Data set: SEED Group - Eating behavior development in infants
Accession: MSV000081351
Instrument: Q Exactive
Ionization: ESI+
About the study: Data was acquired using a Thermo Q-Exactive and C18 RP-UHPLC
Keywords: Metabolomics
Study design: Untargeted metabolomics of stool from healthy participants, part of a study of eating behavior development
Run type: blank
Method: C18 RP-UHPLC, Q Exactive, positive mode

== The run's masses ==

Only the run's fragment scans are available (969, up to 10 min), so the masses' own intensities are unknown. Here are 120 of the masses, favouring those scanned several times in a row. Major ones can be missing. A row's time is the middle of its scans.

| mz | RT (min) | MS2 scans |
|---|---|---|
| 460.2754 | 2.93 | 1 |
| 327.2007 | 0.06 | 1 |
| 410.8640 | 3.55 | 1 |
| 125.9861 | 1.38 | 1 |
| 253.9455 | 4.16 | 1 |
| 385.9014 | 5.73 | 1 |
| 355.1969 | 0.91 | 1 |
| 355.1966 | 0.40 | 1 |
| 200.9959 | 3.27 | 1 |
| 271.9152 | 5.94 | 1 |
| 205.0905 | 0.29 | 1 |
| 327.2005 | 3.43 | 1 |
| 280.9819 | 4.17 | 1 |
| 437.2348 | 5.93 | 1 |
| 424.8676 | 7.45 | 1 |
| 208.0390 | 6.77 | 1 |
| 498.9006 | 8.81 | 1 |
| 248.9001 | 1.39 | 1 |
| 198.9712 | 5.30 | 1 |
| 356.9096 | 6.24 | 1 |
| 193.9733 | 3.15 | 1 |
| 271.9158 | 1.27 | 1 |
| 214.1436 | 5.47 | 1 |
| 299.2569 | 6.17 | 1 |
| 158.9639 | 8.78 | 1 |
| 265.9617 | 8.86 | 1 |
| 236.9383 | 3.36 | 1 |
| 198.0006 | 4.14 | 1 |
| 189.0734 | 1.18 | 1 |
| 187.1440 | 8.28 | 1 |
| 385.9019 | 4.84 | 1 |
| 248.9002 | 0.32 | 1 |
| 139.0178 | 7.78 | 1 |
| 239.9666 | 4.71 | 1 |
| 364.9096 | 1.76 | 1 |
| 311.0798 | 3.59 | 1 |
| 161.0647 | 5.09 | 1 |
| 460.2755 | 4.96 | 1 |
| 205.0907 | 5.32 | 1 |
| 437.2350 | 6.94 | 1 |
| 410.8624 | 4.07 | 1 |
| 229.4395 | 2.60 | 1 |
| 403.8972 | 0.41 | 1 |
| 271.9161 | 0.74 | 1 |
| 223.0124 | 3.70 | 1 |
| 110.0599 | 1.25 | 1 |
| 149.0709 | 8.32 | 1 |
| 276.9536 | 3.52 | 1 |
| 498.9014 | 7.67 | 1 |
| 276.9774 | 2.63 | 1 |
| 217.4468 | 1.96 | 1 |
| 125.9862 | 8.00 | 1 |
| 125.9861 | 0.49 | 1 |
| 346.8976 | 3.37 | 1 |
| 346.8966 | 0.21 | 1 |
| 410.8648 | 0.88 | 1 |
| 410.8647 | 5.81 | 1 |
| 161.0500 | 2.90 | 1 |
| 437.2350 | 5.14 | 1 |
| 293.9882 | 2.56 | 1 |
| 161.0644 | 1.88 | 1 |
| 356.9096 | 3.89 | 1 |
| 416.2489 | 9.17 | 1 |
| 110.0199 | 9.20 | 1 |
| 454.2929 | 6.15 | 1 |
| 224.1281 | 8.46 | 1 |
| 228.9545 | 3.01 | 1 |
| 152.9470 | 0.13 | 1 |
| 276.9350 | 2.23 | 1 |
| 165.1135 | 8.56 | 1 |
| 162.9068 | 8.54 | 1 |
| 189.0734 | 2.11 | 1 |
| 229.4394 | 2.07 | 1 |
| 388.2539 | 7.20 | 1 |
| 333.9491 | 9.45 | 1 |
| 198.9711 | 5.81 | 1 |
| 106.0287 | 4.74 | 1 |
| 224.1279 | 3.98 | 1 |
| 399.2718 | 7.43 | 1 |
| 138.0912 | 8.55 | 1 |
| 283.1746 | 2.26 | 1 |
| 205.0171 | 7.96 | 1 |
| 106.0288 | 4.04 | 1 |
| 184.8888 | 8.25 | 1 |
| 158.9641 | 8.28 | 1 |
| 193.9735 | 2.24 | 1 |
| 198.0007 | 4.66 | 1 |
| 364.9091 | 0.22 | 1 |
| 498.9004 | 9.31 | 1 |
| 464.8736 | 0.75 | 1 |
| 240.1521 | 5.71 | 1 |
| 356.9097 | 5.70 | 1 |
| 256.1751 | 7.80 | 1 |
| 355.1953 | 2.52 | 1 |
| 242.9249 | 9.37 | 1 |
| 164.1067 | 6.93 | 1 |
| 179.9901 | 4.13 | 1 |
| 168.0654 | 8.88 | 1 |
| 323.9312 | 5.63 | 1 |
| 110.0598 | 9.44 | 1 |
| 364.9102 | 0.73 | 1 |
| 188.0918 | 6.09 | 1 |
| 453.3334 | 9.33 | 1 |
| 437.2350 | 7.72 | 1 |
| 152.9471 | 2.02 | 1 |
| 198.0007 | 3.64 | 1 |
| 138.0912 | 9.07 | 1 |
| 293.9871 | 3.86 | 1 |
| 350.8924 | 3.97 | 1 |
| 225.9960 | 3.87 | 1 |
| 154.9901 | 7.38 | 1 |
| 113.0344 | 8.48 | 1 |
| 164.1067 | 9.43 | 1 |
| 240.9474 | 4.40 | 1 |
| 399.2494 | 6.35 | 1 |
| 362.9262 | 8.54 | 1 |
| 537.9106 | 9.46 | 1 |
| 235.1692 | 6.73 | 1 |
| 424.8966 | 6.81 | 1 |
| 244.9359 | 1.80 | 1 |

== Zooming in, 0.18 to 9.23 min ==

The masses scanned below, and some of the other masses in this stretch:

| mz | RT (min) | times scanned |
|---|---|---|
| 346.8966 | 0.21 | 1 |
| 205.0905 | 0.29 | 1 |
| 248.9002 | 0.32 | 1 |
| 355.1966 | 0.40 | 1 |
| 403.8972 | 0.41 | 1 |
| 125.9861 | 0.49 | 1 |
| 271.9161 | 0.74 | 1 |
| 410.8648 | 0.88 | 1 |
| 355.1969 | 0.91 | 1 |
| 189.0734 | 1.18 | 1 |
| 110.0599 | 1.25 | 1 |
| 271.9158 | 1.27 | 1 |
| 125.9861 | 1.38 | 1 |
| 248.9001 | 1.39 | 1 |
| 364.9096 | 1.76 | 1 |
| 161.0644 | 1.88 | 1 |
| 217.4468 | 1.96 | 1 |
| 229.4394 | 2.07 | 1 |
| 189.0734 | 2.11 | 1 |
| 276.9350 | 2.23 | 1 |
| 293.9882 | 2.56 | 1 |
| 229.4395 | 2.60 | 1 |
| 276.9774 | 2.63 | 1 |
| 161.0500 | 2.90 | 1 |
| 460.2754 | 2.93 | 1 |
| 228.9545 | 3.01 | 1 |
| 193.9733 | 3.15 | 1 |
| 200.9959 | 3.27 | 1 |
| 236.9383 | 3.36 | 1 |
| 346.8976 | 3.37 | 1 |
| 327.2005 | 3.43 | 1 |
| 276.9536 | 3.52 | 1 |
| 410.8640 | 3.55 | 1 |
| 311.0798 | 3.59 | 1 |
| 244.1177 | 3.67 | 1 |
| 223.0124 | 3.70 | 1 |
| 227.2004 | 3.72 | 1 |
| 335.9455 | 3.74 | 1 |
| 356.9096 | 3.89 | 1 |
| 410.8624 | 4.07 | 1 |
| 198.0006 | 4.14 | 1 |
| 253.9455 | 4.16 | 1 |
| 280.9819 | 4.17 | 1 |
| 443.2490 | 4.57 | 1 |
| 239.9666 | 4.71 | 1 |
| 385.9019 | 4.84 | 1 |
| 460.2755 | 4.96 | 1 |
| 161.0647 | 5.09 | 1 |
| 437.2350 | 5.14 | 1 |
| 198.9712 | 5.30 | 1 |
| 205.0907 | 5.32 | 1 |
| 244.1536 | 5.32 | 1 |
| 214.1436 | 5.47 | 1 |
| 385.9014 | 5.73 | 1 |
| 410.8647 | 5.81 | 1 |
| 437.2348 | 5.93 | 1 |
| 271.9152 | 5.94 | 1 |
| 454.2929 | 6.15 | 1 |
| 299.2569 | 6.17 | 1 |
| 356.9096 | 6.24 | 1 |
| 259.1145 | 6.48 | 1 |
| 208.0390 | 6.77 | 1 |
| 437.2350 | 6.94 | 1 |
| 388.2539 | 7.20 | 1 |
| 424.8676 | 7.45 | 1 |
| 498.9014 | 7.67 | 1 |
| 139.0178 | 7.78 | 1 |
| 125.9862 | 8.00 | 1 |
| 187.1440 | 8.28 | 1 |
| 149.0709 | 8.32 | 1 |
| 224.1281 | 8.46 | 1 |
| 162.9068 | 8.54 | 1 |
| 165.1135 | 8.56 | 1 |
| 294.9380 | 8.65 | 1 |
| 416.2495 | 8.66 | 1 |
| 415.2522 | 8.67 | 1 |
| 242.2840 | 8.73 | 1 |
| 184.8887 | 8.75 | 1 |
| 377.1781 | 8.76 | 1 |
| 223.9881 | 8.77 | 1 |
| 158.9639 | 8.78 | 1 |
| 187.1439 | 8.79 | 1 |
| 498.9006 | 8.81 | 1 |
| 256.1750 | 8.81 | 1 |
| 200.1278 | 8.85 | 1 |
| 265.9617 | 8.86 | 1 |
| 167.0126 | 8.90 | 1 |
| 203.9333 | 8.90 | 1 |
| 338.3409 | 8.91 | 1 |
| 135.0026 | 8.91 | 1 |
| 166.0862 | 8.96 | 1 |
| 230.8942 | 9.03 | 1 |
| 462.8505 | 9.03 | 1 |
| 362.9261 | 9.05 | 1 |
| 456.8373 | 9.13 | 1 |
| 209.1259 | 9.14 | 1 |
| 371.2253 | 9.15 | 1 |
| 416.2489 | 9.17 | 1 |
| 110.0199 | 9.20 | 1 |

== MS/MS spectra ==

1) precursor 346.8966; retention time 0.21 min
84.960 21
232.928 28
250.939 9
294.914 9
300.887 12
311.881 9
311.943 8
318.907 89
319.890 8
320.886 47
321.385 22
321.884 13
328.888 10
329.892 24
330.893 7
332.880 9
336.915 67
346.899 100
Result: Reads as inorganic or metal-containing ion. Estimated probability 0.80.

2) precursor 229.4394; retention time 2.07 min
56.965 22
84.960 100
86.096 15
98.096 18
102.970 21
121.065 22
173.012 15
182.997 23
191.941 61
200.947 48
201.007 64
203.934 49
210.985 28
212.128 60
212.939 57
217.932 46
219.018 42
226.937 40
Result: No confident match or formula.

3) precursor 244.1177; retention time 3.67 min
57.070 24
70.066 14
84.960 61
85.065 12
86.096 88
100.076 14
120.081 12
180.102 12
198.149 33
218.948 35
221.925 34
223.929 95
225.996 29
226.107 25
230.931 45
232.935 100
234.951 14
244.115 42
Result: Precursor loses H2O to 226.107, CH2O2 + H2O to 180.102. By mass alone: 120.081 C8H10N+, 100.076 C5H10NO+, 86.096 C5H12N+, 85.065 C5H9O+, 70.066 C4H8N+, 57.070 C4H9+.

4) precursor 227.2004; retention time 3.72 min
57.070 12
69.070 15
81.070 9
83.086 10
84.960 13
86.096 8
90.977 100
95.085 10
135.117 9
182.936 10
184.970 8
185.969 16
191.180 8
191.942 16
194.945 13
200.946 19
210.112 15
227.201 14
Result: Ion C14H27O2+, likely [M+H]+ of C14H26O2; structure open. Much of the strong signal is not assigned to this ion.

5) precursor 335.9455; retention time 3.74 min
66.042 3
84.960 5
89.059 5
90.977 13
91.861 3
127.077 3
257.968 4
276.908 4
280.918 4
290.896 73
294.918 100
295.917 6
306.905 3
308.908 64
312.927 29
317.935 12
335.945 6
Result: Reads as inorganic or metal-containing ion. Estimated probability 0.80.

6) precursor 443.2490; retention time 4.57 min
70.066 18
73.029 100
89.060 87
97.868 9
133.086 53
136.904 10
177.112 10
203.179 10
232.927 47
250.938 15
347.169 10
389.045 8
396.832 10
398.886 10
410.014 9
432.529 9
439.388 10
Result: By mass alone: 133.086 C6H13O3+, 89.060 C4H9O2+, 73.029 C3H5O2+, 70.066 C4H8N+.

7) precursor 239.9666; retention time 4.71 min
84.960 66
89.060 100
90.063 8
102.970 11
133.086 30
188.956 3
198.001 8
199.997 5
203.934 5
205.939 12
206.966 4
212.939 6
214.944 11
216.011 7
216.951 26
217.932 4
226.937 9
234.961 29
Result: Likely calcium adduct ion: CaC3H6NO9+. Estimated probability 0.56.

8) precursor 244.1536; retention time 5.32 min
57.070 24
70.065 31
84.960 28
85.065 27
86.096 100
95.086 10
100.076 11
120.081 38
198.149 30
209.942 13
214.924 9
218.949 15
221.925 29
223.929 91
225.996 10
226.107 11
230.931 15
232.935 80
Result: Ion formula C12H22NO4+; adduct and structure open.

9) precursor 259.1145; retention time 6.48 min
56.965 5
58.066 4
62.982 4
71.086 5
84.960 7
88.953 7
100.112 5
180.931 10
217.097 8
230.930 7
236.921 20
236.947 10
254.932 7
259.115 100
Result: By mass alone: 71.086 C5H11+, 58.066 C3H8N+.

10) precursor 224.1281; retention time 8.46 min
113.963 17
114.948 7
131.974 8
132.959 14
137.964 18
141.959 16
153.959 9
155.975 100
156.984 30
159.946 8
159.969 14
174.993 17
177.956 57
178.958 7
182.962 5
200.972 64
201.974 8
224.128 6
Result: Tentative composition C12H18NO3+. This spectrum alone may not be enough to confirm it. Much of the strong signal is not assigned to this ion.

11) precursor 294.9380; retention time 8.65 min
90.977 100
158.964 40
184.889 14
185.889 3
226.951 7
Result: Reads as salt cluster ion. Estimated probability 0.80.

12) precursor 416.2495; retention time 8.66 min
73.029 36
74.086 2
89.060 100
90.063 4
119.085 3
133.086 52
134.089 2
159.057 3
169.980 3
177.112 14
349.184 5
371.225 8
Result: Ion C17H38NO10+, likely [M+NH4]+ of C17H34O10; structure open. Estimated probability 0.90. Class: Carboxylic acids and derivatives.
Peaks: 349.184 C16H29O8+; 177.112 C8H17O4+; 133.086 C6H13O3+; 89.060 C4H9O2+; 73.029 C3H5O2+
Chance of each structure for C17H34O10 [M+NH4]+: O=COCCOCCOCCOCCOCCOCCOCCOCCO (in silico) (0.21); other (0.79)

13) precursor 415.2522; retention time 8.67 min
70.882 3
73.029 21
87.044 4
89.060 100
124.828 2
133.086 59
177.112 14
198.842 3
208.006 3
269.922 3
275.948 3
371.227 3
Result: [M+H]+ of C18H38O10, probably Nonaethylene glycol, OCCOCCOCCOCCOCCOCCOCCOCCOCCO. Estimated probability 0.79. Class: Organooxygen compounds. A better scan would help confirm this.
Peaks: 177.112 C8H17O4+ from *CCOCCOCCOCCO; 133.086 C6H13O3+ from *CCOCCOCCO; 89.060 C4H9O2+ from *CCOCCO; 73.029 C3H5O2+
Chance of each structure for C18H38O10 [M+H]+: Nonaethylene glycol, OCCOCCOCCOCCOCCOCCOCCOCCOCCO (0.79); other (0.21)

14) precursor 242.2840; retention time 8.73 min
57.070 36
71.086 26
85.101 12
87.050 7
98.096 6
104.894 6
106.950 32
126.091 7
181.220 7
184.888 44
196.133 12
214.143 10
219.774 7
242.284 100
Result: Ion formula C16H36N+; adduct and structure open.

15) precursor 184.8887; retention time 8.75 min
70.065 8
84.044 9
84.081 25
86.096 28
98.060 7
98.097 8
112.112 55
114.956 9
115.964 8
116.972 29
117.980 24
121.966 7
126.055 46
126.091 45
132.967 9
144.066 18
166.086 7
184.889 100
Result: No confident match or formula.

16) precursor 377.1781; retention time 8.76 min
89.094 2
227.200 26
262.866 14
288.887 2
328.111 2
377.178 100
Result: Tentative composition C15H30NaO9+. Another ion of the same compound would help confirm this. Estimated probability 0.83.

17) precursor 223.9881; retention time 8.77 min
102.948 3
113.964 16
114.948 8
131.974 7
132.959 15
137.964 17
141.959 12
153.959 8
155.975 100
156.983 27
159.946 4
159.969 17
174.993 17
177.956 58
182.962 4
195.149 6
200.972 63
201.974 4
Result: Reads as inorganic or metal-containing ion. Estimated probability 0.80.

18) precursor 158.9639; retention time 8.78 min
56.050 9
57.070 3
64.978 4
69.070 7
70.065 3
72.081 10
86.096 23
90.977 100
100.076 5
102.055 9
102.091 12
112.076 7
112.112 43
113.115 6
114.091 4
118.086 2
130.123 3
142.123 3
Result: Unassigned.

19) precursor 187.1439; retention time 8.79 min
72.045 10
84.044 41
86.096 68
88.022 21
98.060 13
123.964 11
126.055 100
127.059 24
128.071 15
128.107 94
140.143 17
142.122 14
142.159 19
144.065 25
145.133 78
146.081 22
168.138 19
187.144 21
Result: Ion C9H19N2O2+, likely [M+H]+ of C9H18N2O2; structure open. Estimated probability 0.95. Class: Carboxylic acids and derivatives.
Peaks: 187.144 C9H19N2O2+ precursor; 145.133 C7H17N2O+ (C2H2O lost); 142.122 C8H16NO+ (CH3NO lost); 128.107 C7H14NO+ (C2H5NO lost); 128.071 C6H10NO2+ (C3H9N lost); 98.060 C5H8NO+ (C4H11NO lost); 86.096 C5H12N+; 84.044 C4H6NO+; 72.045 C3H6NO+
Chance of each structure for C9H18N2O2 [M+H]+: N-(5-acetamidopentyl)acetamide, CC(=O)NCCCCCNC(C)=O (0.23); other (0.77)

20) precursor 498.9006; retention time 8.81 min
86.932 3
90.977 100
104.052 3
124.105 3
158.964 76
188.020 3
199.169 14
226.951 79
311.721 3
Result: Reads as salt cluster ion. Estimated probability 0.96.

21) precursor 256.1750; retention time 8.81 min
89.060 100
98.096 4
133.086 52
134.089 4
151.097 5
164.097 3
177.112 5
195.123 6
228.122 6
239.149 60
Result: [M+NH4]+ of C10H22O6; probably pentaethylene glycol, OCCOCCOCCOCCOCCO or a near isomer. Estimated probability 0.75. Class: Organooxygen compounds.
Peaks: 239.149 C10H23O6+ (NH3 lost); 195.123 C8H19O5+ (C2H7NO lost); 177.112 C8H17O4+; 151.097 C6H15O4+; 133.086 C6H13O3+; 89.060 C4H9O2+
Chance of each structure for C10H22O6 [M+NH4]+: pentaethylene glycol, OCCOCCOCCOCCOCCO (0.46); other (0.54)

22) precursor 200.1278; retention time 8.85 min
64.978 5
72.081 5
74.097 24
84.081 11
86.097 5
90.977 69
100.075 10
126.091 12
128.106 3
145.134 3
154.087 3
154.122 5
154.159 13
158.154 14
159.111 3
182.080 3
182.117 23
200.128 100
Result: Tentative composition C10H18NO3+.

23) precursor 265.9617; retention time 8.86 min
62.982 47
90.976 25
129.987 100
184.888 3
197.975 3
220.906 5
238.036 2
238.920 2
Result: Reads as inorganic or metal-containing ion. Estimated probability 0.80.

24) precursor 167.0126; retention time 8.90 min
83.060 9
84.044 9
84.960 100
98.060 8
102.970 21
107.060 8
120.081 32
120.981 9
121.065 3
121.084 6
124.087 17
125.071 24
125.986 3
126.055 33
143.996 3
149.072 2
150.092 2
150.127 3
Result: Likely calcium adduct ion: CaC5H7N2O2+. A better scan would help confirm this. Estimated probability 0.87.

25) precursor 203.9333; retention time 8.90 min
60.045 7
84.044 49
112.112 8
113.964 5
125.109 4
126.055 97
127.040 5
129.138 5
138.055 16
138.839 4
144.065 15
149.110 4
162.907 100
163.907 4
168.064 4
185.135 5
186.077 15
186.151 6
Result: No annotation.

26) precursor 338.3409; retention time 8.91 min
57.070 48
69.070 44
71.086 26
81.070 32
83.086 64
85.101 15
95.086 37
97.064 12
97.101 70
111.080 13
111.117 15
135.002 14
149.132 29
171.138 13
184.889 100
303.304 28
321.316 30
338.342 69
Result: Ion formula C22H44NO+; adduct and structure open. Estimated probability 1.00.
Peaks: 338.342 C22H44NO+ precursor; 321.316 C22H41O+ (NH3 lost); 303.304 C22H39+ (H2O + NH3 lost); 149.132 C11H17+; 111.117 C8H15+; 111.080 C7H11O+; 97.101 C7H13+; 97.064 C6H9O+; 95.086 C7H11+; 85.101 C6H13+; 83.086 C6H11+; 81.070 C6H9+; 71.086 C5H11+; 69.070 C5H9+; 57.070 C4H9+

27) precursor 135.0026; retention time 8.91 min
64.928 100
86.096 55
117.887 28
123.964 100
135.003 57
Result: Reads as inorganic or metal-containing ion. Estimated probability 0.80.

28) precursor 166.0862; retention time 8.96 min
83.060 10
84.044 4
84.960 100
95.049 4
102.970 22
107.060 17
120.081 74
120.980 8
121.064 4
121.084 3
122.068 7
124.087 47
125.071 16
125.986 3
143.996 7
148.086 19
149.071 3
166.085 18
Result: [M+H]+ of C9H11NO2; best candidate, uncertain: Phenylalanine, NC(Cc1ccccc1)C(=O)O.

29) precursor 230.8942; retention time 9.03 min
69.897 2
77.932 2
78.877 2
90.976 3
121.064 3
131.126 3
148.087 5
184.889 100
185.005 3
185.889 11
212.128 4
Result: Precursor loses CH2O2 to 184.889.

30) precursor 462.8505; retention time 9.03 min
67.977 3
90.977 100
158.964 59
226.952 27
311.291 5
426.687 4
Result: Likely salt cluster ion: C4H8O10Cl2Na6K+. Estimated probability 0.87.

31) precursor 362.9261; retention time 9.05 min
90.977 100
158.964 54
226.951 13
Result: Reads as salt cluster ion. Estimated probability 0.94.

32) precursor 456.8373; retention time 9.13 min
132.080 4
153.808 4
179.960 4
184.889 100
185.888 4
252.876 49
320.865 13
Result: Reads as inorganic or metal-containing ion. Estimated probability 0.80.

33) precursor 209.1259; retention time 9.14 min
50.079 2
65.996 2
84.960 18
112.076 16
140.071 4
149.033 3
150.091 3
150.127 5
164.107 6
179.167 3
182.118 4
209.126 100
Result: Ion formula C9H18N2NaO2+; adduct and structure open. Another ion of the same compound would help confirm this.

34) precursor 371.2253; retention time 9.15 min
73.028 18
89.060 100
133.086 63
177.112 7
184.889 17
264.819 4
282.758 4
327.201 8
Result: [M+H]+ of C16H34O9, probably Octaethylene glycol, OCCOCCOCCOCCOCCOCCOCCOCCO. Estimated probability 0.89. Class: Organooxygen compounds.
Peaks: 327.201 C14H31O8+ (C2H4O lost); 177.112 C8H17O4+ from *CCOCCOCCOCCO; 133.086 C6H13O3+ from *CCOCCOCCO; 89.060 C4H9O2+ from *CCOCCO; 73.028 C3H5O2+
Chance of each structure for C16H34O9 [M+H]+: Octaethylene glycol, OCCOCCOCCOCCOCCOCCOCCOCCO (0.89); other (0.11)

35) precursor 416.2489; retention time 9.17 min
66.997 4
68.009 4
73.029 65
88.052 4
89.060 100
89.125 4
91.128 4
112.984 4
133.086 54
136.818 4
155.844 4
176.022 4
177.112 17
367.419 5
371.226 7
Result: Ion C17H38NO10+, likely [M+NH4]+ of C17H34O10; structure open. Estimated probability 0.89. Class: Carboxylic acids and derivatives.
Peaks: 371.226 C16H35O9+ (CH3NO lost); 177.112 C8H17O4+; 133.086 C6H13O3+; 89.060 C4H9O2+; 73.029 C3H5O2+
Chance of each structure for C17H34O10 [M+NH4]+: O=COCCOCCOCCOCCOCCOCCOCCOCCO (in silico) (0.21); other (0.79)

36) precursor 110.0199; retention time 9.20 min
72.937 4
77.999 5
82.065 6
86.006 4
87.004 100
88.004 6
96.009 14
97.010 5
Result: Reads as inorganic or metal-containing ion. Estimated probability 0.91.

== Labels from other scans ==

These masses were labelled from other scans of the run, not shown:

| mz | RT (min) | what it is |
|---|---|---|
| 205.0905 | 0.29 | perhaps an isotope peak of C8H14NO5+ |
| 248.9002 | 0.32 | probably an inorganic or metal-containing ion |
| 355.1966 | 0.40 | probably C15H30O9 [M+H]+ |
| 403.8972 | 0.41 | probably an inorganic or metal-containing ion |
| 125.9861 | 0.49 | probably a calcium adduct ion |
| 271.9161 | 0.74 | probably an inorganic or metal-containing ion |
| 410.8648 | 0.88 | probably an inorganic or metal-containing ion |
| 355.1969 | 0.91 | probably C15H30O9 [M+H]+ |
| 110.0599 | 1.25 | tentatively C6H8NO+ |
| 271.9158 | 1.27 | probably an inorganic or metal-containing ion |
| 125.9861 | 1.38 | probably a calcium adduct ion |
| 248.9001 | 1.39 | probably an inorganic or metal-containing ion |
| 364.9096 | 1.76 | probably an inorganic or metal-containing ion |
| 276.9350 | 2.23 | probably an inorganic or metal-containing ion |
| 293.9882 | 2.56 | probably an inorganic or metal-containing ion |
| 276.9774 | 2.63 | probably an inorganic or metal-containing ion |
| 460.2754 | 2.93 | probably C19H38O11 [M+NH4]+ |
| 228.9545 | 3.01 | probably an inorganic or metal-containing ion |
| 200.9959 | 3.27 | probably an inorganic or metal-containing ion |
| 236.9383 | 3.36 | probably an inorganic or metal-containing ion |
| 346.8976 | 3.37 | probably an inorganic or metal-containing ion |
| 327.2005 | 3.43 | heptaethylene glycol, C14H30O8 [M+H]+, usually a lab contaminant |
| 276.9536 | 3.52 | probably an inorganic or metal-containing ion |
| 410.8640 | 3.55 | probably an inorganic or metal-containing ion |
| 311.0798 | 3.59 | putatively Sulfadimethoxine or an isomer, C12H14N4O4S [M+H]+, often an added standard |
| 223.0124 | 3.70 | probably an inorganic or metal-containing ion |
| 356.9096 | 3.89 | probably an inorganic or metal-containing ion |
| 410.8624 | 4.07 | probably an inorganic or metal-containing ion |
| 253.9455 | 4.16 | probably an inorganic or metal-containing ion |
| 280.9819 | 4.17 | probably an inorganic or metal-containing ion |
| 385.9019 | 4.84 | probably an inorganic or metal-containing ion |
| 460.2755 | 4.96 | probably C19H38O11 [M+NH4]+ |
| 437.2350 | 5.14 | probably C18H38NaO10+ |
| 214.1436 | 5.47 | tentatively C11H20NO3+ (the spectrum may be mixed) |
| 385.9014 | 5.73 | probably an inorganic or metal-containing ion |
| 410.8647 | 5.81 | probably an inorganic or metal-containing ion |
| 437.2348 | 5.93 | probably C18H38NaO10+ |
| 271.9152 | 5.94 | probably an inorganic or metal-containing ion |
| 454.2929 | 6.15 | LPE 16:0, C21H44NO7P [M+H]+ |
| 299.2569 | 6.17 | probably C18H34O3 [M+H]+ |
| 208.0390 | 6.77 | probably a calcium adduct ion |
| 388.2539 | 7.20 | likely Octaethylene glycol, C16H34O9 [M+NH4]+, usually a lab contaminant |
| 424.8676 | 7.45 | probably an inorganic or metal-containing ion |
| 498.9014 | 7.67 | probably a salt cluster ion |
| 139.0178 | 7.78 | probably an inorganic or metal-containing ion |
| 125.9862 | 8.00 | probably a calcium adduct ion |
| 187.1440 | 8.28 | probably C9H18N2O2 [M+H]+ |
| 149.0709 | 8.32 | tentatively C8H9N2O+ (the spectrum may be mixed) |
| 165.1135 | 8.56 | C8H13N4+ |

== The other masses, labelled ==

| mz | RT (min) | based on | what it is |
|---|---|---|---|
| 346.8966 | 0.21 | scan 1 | probably an inorganic or metal-containing ion |
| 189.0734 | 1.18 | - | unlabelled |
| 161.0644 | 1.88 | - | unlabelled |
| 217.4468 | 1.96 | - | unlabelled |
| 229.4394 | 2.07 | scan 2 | unlabelled |
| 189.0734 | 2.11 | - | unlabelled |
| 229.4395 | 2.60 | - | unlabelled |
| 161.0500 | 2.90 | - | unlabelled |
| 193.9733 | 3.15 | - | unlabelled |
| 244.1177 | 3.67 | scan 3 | unlabelled |
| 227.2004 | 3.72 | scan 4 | probably C14H26O2 [M+H]+ (the spectrum may be mixed) |
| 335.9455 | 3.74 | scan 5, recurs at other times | probably an inorganic or metal-containing ion (perhaps background, or a peak's tail) |
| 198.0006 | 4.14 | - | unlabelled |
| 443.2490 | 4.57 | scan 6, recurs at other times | unlabelled (perhaps background, or a peak's tail) |
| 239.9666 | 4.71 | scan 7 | probably a calcium adduct ion |
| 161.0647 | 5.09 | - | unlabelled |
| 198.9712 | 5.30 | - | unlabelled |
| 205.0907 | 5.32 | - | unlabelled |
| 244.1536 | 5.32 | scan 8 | probably C12H22NO4+ |
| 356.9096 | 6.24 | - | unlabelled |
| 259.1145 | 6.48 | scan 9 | unlabelled |
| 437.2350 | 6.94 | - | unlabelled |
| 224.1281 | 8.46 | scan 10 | tentatively C12H18NO3+ (the spectrum may be mixed) |
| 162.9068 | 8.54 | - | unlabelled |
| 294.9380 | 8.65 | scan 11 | probably a salt cluster ion |
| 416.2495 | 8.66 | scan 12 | probably C17H34O10 [M+NH4]+ |
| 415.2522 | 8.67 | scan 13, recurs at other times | likely Nonaethylene glycol, C18H38O10 [M+H]+, usually a lab contaminant (perhaps background, or a peak's tail) |
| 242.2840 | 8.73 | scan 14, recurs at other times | probably C16H36N+ (perhaps background, or a peak's tail) |
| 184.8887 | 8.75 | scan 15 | unlabelled |
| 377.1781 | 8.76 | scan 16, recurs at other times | tentatively C15H30NaO9+ (perhaps background, or a peak's tail) |
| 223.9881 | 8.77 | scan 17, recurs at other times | probably an inorganic or metal-containing ion (perhaps background, or a peak's tail) |
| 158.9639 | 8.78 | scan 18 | unlabelled |
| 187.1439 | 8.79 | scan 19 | probably C9H18N2O2 [M+H]+ |
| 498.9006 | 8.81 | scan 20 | probably a salt cluster ion |
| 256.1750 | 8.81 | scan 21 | likely pentaethylene glycol or an isomer, C10H22O6 [M+NH4]+, usually a lab contaminant |
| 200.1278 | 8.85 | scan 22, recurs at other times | tentatively C10H18NO3+ (perhaps background, or a peak's tail) |
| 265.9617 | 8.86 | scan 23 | probably an inorganic or metal-containing ion |
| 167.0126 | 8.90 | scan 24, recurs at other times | probably a calcium adduct ion (perhaps background, or a peak's tail) |
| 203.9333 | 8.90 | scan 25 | unlabelled |
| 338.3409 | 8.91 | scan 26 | C22H44NO+ |
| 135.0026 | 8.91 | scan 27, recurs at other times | probably an inorganic or metal-containing ion (perhaps background, or a peak's tail) |
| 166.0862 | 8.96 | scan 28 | tentatively Phenylalanine, C9H11NO2 [M+H]+ |
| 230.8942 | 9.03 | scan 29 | unlabelled |
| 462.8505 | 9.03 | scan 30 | probably a salt cluster ion |
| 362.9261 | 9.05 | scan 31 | probably a salt cluster ion |
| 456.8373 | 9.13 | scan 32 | probably an inorganic or metal-containing ion |
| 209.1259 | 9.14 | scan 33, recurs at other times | probably C9H18N2NaO2+ (perhaps background, or a peak's tail) |
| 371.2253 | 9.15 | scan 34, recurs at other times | likely Octaethylene glycol, C16H34O9 [M+H]+, usually a lab contaminant (perhaps background, or a peak's tail) |
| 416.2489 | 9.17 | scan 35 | probably C17H34O10 [M+NH4]+ |
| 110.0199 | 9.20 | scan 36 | probably an inorganic or metal-containing ion |